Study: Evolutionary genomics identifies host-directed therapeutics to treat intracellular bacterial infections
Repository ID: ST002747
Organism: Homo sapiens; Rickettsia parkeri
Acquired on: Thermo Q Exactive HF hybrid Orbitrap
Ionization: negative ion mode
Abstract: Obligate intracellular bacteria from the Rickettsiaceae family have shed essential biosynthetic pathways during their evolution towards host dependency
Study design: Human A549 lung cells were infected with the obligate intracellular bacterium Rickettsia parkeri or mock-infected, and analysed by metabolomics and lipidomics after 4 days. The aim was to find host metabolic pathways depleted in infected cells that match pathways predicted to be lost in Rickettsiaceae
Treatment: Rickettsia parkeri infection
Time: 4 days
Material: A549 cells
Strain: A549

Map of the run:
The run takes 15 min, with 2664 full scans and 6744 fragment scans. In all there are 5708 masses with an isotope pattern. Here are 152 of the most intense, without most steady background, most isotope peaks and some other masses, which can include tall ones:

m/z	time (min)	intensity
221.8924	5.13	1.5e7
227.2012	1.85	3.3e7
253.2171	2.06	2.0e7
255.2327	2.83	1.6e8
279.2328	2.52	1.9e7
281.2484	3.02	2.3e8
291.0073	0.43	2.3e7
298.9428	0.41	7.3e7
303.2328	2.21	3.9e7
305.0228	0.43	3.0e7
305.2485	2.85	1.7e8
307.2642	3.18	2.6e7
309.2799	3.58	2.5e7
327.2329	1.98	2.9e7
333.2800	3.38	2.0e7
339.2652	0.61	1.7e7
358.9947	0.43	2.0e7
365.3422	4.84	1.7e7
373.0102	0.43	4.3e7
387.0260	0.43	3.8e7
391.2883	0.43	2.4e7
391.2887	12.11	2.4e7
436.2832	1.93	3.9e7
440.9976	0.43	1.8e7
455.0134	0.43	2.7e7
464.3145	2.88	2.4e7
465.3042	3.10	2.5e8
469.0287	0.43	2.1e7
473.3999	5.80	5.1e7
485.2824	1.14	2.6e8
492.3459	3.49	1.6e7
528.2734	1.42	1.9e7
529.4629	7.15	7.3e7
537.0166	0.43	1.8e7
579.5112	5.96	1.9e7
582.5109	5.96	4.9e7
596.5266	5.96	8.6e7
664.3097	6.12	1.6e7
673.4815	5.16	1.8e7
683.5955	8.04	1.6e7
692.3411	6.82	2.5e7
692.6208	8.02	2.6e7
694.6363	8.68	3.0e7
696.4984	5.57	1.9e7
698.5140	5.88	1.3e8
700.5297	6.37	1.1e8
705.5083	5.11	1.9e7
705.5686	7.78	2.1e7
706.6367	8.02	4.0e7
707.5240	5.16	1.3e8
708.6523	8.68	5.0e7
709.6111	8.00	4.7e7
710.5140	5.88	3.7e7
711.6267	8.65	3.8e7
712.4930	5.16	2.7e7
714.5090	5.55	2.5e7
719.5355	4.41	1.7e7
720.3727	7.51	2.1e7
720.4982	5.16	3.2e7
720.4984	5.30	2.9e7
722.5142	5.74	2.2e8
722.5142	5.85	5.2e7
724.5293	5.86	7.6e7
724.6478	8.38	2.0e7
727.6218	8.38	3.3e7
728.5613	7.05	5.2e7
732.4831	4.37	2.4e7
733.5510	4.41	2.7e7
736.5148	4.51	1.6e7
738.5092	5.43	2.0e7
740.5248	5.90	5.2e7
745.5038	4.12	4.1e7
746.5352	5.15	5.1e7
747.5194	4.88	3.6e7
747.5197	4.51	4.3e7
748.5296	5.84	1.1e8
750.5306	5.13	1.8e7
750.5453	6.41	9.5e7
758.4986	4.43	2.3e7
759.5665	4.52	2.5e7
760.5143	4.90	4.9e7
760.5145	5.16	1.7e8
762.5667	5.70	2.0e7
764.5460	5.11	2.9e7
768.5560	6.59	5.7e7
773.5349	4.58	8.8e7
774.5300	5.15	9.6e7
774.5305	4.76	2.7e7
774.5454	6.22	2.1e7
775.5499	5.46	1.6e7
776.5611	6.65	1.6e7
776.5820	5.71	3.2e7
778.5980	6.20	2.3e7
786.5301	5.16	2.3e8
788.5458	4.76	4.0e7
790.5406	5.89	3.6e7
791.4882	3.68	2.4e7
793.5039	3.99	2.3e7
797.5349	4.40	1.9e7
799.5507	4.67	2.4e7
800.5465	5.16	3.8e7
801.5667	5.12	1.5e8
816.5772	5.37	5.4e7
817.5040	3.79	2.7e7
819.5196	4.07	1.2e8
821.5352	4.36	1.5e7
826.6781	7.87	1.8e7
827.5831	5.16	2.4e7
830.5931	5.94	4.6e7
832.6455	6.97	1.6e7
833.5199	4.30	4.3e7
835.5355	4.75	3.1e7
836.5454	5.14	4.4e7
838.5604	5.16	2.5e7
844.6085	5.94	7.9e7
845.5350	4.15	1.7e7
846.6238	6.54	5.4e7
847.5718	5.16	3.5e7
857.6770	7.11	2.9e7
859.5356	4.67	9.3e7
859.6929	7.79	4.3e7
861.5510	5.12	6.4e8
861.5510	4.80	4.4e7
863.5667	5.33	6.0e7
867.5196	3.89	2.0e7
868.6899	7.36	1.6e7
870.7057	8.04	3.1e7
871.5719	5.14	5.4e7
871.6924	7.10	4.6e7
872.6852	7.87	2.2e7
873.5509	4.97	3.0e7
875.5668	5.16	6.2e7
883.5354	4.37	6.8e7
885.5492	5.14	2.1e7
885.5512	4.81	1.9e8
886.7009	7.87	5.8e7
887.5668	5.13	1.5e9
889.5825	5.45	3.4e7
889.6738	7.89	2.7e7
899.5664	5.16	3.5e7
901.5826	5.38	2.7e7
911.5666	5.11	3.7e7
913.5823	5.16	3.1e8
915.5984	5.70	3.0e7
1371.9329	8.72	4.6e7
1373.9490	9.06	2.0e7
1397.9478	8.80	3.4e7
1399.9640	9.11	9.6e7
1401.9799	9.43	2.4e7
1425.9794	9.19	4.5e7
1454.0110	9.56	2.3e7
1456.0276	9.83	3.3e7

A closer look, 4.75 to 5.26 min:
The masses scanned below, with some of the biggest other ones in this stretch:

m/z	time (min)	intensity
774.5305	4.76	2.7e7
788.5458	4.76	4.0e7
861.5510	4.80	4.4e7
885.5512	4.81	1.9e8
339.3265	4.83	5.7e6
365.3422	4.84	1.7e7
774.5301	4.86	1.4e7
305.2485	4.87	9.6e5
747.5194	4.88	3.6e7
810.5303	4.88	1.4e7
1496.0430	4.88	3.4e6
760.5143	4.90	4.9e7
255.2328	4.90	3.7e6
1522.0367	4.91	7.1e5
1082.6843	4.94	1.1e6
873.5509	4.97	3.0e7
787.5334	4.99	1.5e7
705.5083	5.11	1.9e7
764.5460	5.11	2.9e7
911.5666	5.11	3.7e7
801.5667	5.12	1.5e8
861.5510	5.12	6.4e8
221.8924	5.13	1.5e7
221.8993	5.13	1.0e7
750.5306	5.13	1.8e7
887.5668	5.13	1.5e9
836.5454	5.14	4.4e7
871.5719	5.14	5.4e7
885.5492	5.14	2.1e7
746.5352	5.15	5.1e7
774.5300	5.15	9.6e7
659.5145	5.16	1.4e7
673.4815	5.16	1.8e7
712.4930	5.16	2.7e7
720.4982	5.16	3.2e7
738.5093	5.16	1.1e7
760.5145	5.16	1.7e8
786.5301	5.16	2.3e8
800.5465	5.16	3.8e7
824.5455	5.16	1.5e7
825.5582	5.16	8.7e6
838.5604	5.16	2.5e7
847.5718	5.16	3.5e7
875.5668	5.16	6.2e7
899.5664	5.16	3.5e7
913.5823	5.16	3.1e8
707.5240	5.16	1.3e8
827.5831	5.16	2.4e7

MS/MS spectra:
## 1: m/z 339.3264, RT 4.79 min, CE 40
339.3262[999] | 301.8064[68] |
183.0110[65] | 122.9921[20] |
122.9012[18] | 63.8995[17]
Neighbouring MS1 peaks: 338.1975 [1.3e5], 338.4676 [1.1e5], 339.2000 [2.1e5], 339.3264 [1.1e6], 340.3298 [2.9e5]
Best ion formula, uncertain: C22H43O2-. A better scan would help confirm this.

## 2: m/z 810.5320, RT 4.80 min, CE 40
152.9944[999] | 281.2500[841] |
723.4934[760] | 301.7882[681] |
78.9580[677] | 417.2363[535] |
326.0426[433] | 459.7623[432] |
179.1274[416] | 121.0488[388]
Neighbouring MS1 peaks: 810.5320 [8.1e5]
Best ion formula, uncertain: C44H77NO10P-.

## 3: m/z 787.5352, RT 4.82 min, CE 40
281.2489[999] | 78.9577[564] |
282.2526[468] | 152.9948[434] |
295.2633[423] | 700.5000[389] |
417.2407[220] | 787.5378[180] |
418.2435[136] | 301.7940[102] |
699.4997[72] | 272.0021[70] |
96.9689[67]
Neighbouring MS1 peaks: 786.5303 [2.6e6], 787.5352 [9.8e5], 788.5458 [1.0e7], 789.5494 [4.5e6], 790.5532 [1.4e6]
Likely the lipid PS 36:2 (C42H78NO10P, [M-H]-). What was isolated is the M+1 isotope of that ion.

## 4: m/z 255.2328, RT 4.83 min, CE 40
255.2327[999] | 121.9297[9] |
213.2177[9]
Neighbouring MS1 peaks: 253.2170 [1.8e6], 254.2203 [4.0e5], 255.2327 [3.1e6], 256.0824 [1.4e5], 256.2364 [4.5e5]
Best ion formula, uncertain: C16H31O2-. A better scan would help confirm this.

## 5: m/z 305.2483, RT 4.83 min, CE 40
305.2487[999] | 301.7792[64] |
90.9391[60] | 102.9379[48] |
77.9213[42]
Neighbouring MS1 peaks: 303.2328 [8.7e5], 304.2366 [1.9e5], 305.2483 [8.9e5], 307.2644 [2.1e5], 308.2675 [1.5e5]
Best ion formula, uncertain: C20H33O2-. May be an in-source fragment.

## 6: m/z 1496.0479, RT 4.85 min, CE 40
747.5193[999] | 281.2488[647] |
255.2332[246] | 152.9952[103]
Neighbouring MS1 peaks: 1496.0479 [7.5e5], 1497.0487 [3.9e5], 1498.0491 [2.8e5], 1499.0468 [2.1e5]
Composition C80H153O20P2-; not identified further. This ion alone may not settle the call. Much of the strong signal is not assigned to this ion.

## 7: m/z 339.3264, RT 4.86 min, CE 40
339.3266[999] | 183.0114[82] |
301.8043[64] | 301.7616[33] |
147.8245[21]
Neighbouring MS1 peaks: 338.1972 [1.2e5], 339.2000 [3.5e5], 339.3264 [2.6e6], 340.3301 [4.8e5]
Best ion formula, uncertain: C22H43O2-. A better scan would help confirm this.

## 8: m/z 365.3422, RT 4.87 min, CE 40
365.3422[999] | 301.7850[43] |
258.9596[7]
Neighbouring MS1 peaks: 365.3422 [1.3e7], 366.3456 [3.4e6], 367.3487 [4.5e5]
Best ion formula, uncertain: C24H45O2-. May be an in-source fragment.

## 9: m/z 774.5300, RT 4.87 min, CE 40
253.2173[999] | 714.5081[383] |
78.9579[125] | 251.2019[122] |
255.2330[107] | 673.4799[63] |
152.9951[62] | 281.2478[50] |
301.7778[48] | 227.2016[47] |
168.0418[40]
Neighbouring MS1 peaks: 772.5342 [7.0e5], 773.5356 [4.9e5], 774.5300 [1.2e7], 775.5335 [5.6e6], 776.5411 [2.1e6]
Level 3: PC 16:1_16:1 | C40H76NO8P | [M+HCOO]-.
Annotated peaks: 714.5081: C39H73NO8P-; 673.4799: C37H70O8P-; 281.2478: C18H33O2-; 255.2330: C16H31O2-; 253.2173: C16H29O2-; 251.2019: C16H27O2-; 227.2016: C14H27O2-; 152.9951: C3H6O5P-

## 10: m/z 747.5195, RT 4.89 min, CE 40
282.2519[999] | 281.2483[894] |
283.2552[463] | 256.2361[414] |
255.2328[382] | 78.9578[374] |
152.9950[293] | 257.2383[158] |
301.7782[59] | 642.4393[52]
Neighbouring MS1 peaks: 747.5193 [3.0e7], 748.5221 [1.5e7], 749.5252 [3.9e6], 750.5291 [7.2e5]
Fragments are those of a phosphatidylglycerol (or its isomer BMP). Mass fits PG 16:0_18:1, C40H77O10P, as [M-H]-.
Annotated peaks: 281.2483: C18H33O2-; 255.2328: C16H31O2-; 152.9950: C3H6O5P-

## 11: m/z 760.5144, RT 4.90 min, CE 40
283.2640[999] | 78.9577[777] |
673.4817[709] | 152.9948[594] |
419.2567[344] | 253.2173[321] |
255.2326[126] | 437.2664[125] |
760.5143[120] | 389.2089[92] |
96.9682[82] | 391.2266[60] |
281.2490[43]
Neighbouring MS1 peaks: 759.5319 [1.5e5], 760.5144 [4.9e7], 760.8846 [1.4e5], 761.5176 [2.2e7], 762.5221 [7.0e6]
Lipid: PS 16:1_18:0 (C40H76NO10P, [M-H]-).
Annotated peaks: 760.5143: C40H75NO10P- (precursor); 673.4817: C37H70O8P-; 437.2664: C21H42O7P-; 419.2567: C21H40O6P-; 391.2266: C26H31O3-; 389.2089: C19H34O6P-; 283.2640: C18H35O2-; 281.2490: C18H33O2-; 255.2326: C16H31O2-; 253.2173: C16H29O2-; 152.9948: C3H6O5P-

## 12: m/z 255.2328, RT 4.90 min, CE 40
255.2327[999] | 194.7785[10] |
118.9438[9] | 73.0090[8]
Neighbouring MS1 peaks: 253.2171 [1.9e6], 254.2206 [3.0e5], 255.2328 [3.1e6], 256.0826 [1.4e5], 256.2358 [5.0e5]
Best ion formula, uncertain: C16H31O2-. A better scan would help confirm this.

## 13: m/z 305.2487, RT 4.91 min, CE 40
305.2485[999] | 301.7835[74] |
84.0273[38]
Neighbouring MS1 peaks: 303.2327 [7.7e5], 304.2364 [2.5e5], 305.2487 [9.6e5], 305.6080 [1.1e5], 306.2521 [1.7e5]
Best ion formula, uncertain: C20H33O2-. A better scan would help confirm this.

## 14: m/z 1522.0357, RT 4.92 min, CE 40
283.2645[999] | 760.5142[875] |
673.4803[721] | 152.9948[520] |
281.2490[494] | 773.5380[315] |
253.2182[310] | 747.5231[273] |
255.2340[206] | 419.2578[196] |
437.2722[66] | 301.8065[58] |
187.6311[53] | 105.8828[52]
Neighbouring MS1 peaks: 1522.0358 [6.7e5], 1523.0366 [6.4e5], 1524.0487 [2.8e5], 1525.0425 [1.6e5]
Elutes with scan 11, and together they fit one molecule, C40H76NO10P, as [M-H]- there and [2M-H]- here. The ion is then C80H151N2O20P2-.

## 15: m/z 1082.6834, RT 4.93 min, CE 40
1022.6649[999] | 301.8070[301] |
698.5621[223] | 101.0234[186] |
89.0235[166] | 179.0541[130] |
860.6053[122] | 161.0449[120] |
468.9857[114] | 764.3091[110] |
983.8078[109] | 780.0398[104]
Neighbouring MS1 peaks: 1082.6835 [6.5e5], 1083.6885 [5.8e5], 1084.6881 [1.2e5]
Ion C54H100NO20-, likely [M+CH3COO]- of C52H97NO18; structure open.
Structure candidates for C52H97NO18 [M+CH3COO]-, most likely first: 5% CCCCCCCCCCCCCC=CC(O)C(COC1OC(CO)C(OC2OC(CO)C(OC3OC(CO)C(O)C(O)C3O)C(O)C2O)C(O)C1O)NC(=O)CCCCCCCCCCCCCCC; 5% iGb3Cer d18:0/16:1, CCCCCCC=CCCCCCCCC(=O)NC(COC1OC(CO)C(OC2OC(CO)C(O)C(OC3OC(CO)C(O)C(O)C3O)C2O)C(O)C1O)C(O)CCCCCCCCCCCCCCC; 90% other
Annotated peaks: 1022.6649: C52H96NO18-; 161.0449: C6H9O5-; 101.0234: C4H5O3-; 89.0235: C3H5O3-

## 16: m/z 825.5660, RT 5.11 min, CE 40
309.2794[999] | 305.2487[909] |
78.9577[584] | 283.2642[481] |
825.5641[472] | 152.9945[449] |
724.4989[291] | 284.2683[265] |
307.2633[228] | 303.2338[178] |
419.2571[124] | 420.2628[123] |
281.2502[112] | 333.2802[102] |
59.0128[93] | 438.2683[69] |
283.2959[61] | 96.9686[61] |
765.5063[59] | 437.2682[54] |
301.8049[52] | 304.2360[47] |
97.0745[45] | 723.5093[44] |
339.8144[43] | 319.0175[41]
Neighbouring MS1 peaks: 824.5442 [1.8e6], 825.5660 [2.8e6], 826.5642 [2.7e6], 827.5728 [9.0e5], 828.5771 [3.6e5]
The fragments point to phosphatidylglycerol (or its isomer BMP): PG 20:1_20:3, C46H83O10P, [M-H]-.
Annotated peaks: 825.5641: C46H82O10P- (precursor); 765.5063: C43H74O9P-; 723.5093: C45H72O5P-; 419.2571: C21H40O6P-; 333.2802: C22H37O2-; 309.2794: C20H37O2-; 307.2633: C20H35O2-; 305.2487: C20H33O2-; 283.2642: C18H35O2-; 96.9686: H2O4P-

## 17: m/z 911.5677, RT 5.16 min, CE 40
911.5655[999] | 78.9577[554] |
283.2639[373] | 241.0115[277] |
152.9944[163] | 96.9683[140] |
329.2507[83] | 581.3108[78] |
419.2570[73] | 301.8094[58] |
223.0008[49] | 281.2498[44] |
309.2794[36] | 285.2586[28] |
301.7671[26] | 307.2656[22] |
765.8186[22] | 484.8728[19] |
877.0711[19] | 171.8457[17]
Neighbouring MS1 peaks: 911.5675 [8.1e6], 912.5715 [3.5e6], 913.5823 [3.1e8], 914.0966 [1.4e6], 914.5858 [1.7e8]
Composition C49H84O13P-; not identified further.

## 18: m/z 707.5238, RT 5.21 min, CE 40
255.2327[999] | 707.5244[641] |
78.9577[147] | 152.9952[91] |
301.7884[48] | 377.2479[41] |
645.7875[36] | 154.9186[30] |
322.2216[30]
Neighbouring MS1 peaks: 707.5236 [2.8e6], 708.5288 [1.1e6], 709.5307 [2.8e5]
Best ion formula, uncertain: C38H76O9P-.
Annotated peaks: 707.5244: C38H76O9P- (precursor); 377.2479: C26H33O2-; 255.2327: C16H31O2-; 152.9952: C3H6O5P-

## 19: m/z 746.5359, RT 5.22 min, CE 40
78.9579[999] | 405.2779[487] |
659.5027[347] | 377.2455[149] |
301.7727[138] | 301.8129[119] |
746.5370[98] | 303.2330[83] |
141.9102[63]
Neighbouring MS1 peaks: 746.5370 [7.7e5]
Composition C40H77NO9P-; not identified further.

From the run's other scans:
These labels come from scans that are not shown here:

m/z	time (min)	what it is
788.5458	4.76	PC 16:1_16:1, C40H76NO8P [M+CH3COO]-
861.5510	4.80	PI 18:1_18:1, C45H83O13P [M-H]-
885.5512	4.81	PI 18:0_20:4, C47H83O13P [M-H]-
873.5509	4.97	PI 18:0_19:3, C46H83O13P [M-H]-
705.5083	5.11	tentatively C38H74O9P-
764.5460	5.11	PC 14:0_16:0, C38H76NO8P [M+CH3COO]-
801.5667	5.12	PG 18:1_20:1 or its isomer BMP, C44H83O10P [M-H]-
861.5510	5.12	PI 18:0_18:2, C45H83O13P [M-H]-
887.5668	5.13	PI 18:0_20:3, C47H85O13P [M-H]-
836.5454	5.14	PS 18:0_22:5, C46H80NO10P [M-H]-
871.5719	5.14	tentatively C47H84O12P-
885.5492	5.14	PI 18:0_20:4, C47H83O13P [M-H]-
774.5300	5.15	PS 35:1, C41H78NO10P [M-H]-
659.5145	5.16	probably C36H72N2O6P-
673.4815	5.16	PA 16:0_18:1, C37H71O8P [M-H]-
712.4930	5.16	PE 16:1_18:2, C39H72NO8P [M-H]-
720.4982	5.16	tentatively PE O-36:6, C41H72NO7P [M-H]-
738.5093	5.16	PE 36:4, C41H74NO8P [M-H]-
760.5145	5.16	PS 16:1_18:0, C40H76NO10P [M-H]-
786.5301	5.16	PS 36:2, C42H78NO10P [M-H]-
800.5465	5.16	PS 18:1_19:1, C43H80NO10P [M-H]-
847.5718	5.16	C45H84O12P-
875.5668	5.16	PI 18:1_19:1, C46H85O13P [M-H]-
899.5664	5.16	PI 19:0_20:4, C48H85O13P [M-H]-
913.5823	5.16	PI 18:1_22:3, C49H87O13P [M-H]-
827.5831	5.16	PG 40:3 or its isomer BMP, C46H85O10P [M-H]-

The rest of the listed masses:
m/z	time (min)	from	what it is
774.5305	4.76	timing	probably [M+HCOO]- of the molecule that gives 788.5458 (PC 16:1_16:1)
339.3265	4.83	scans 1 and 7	tentatively C22H43O2-
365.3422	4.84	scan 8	tentatively C24H45O2-
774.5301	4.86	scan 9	PC 16:1_16:1, C40H76NO8P [M+HCOO]-
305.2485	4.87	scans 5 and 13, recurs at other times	tentatively C20H33O2- (perhaps background, or a peak's tail)
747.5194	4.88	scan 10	PG 16:0_18:1 or its isomer BMP, C40H77O10P [M-H]-
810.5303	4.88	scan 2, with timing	tentatively C44H77NO10P-, though it may just be [M-H+CH3COONa]- of the molecule that gives 774.5301 (PC 16:1_16:1)
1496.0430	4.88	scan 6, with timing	probably [2M-H]- of the molecule that gives 747.5194 (PG 16:0_18:1 or its isomer BMP)
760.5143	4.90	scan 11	PS 16:1_18:0, C40H76NO10P [M-H]-
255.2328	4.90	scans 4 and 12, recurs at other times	tentatively C16H31O2- (perhaps background, or a peak's tail)
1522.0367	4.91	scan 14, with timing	probably [2M-H]- of the molecule that gives 760.5143 (PS 16:1_18:0)
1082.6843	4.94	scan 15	probably C52H97NO18 [M+CH3COO]-
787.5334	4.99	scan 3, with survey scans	probably an isotope peak of 786.5302
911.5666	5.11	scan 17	probably C49H84O13P-
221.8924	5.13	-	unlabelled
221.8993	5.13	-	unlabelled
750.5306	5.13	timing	probably [M+HCOO]- of the molecule that gives 764.5460 (PC 14:0_16:0)
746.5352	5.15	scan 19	probably C40H77NO9P-
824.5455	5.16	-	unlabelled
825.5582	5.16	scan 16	PG 20:1_20:3 or its isomer BMP, C46H83O10P [M-H]-
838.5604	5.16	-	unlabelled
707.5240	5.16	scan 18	tentatively C38H76O9P-

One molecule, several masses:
- At 4.76 min, 2 masses probably come from one molecule, PC 16:1_16:1 (C40H76NO8P): 788.5458 [M+CH3COO]- and 774.5305 [M+HCOO]-.
- At 4.88 min, 2 masses probably come from one molecule, PG 16:0_18:1 or its isomer BMP (C40H77O10P): 747.5194 [M-H]- and 1496.0430 [2M-H]-.
- At 4.90 min, 2 masses probably come from one molecule, PS 16:1_18:0 (C40H76NO10P): 760.5143 [M-H]- and 1522.0367 [2M-H]-.
- At 5.11 min, 2 masses probably come from one molecule, PC 14:0_16:0 (C38H76NO8P): 764.5460 [M+CH3COO]- and 750.5306 [M+HCOO]-.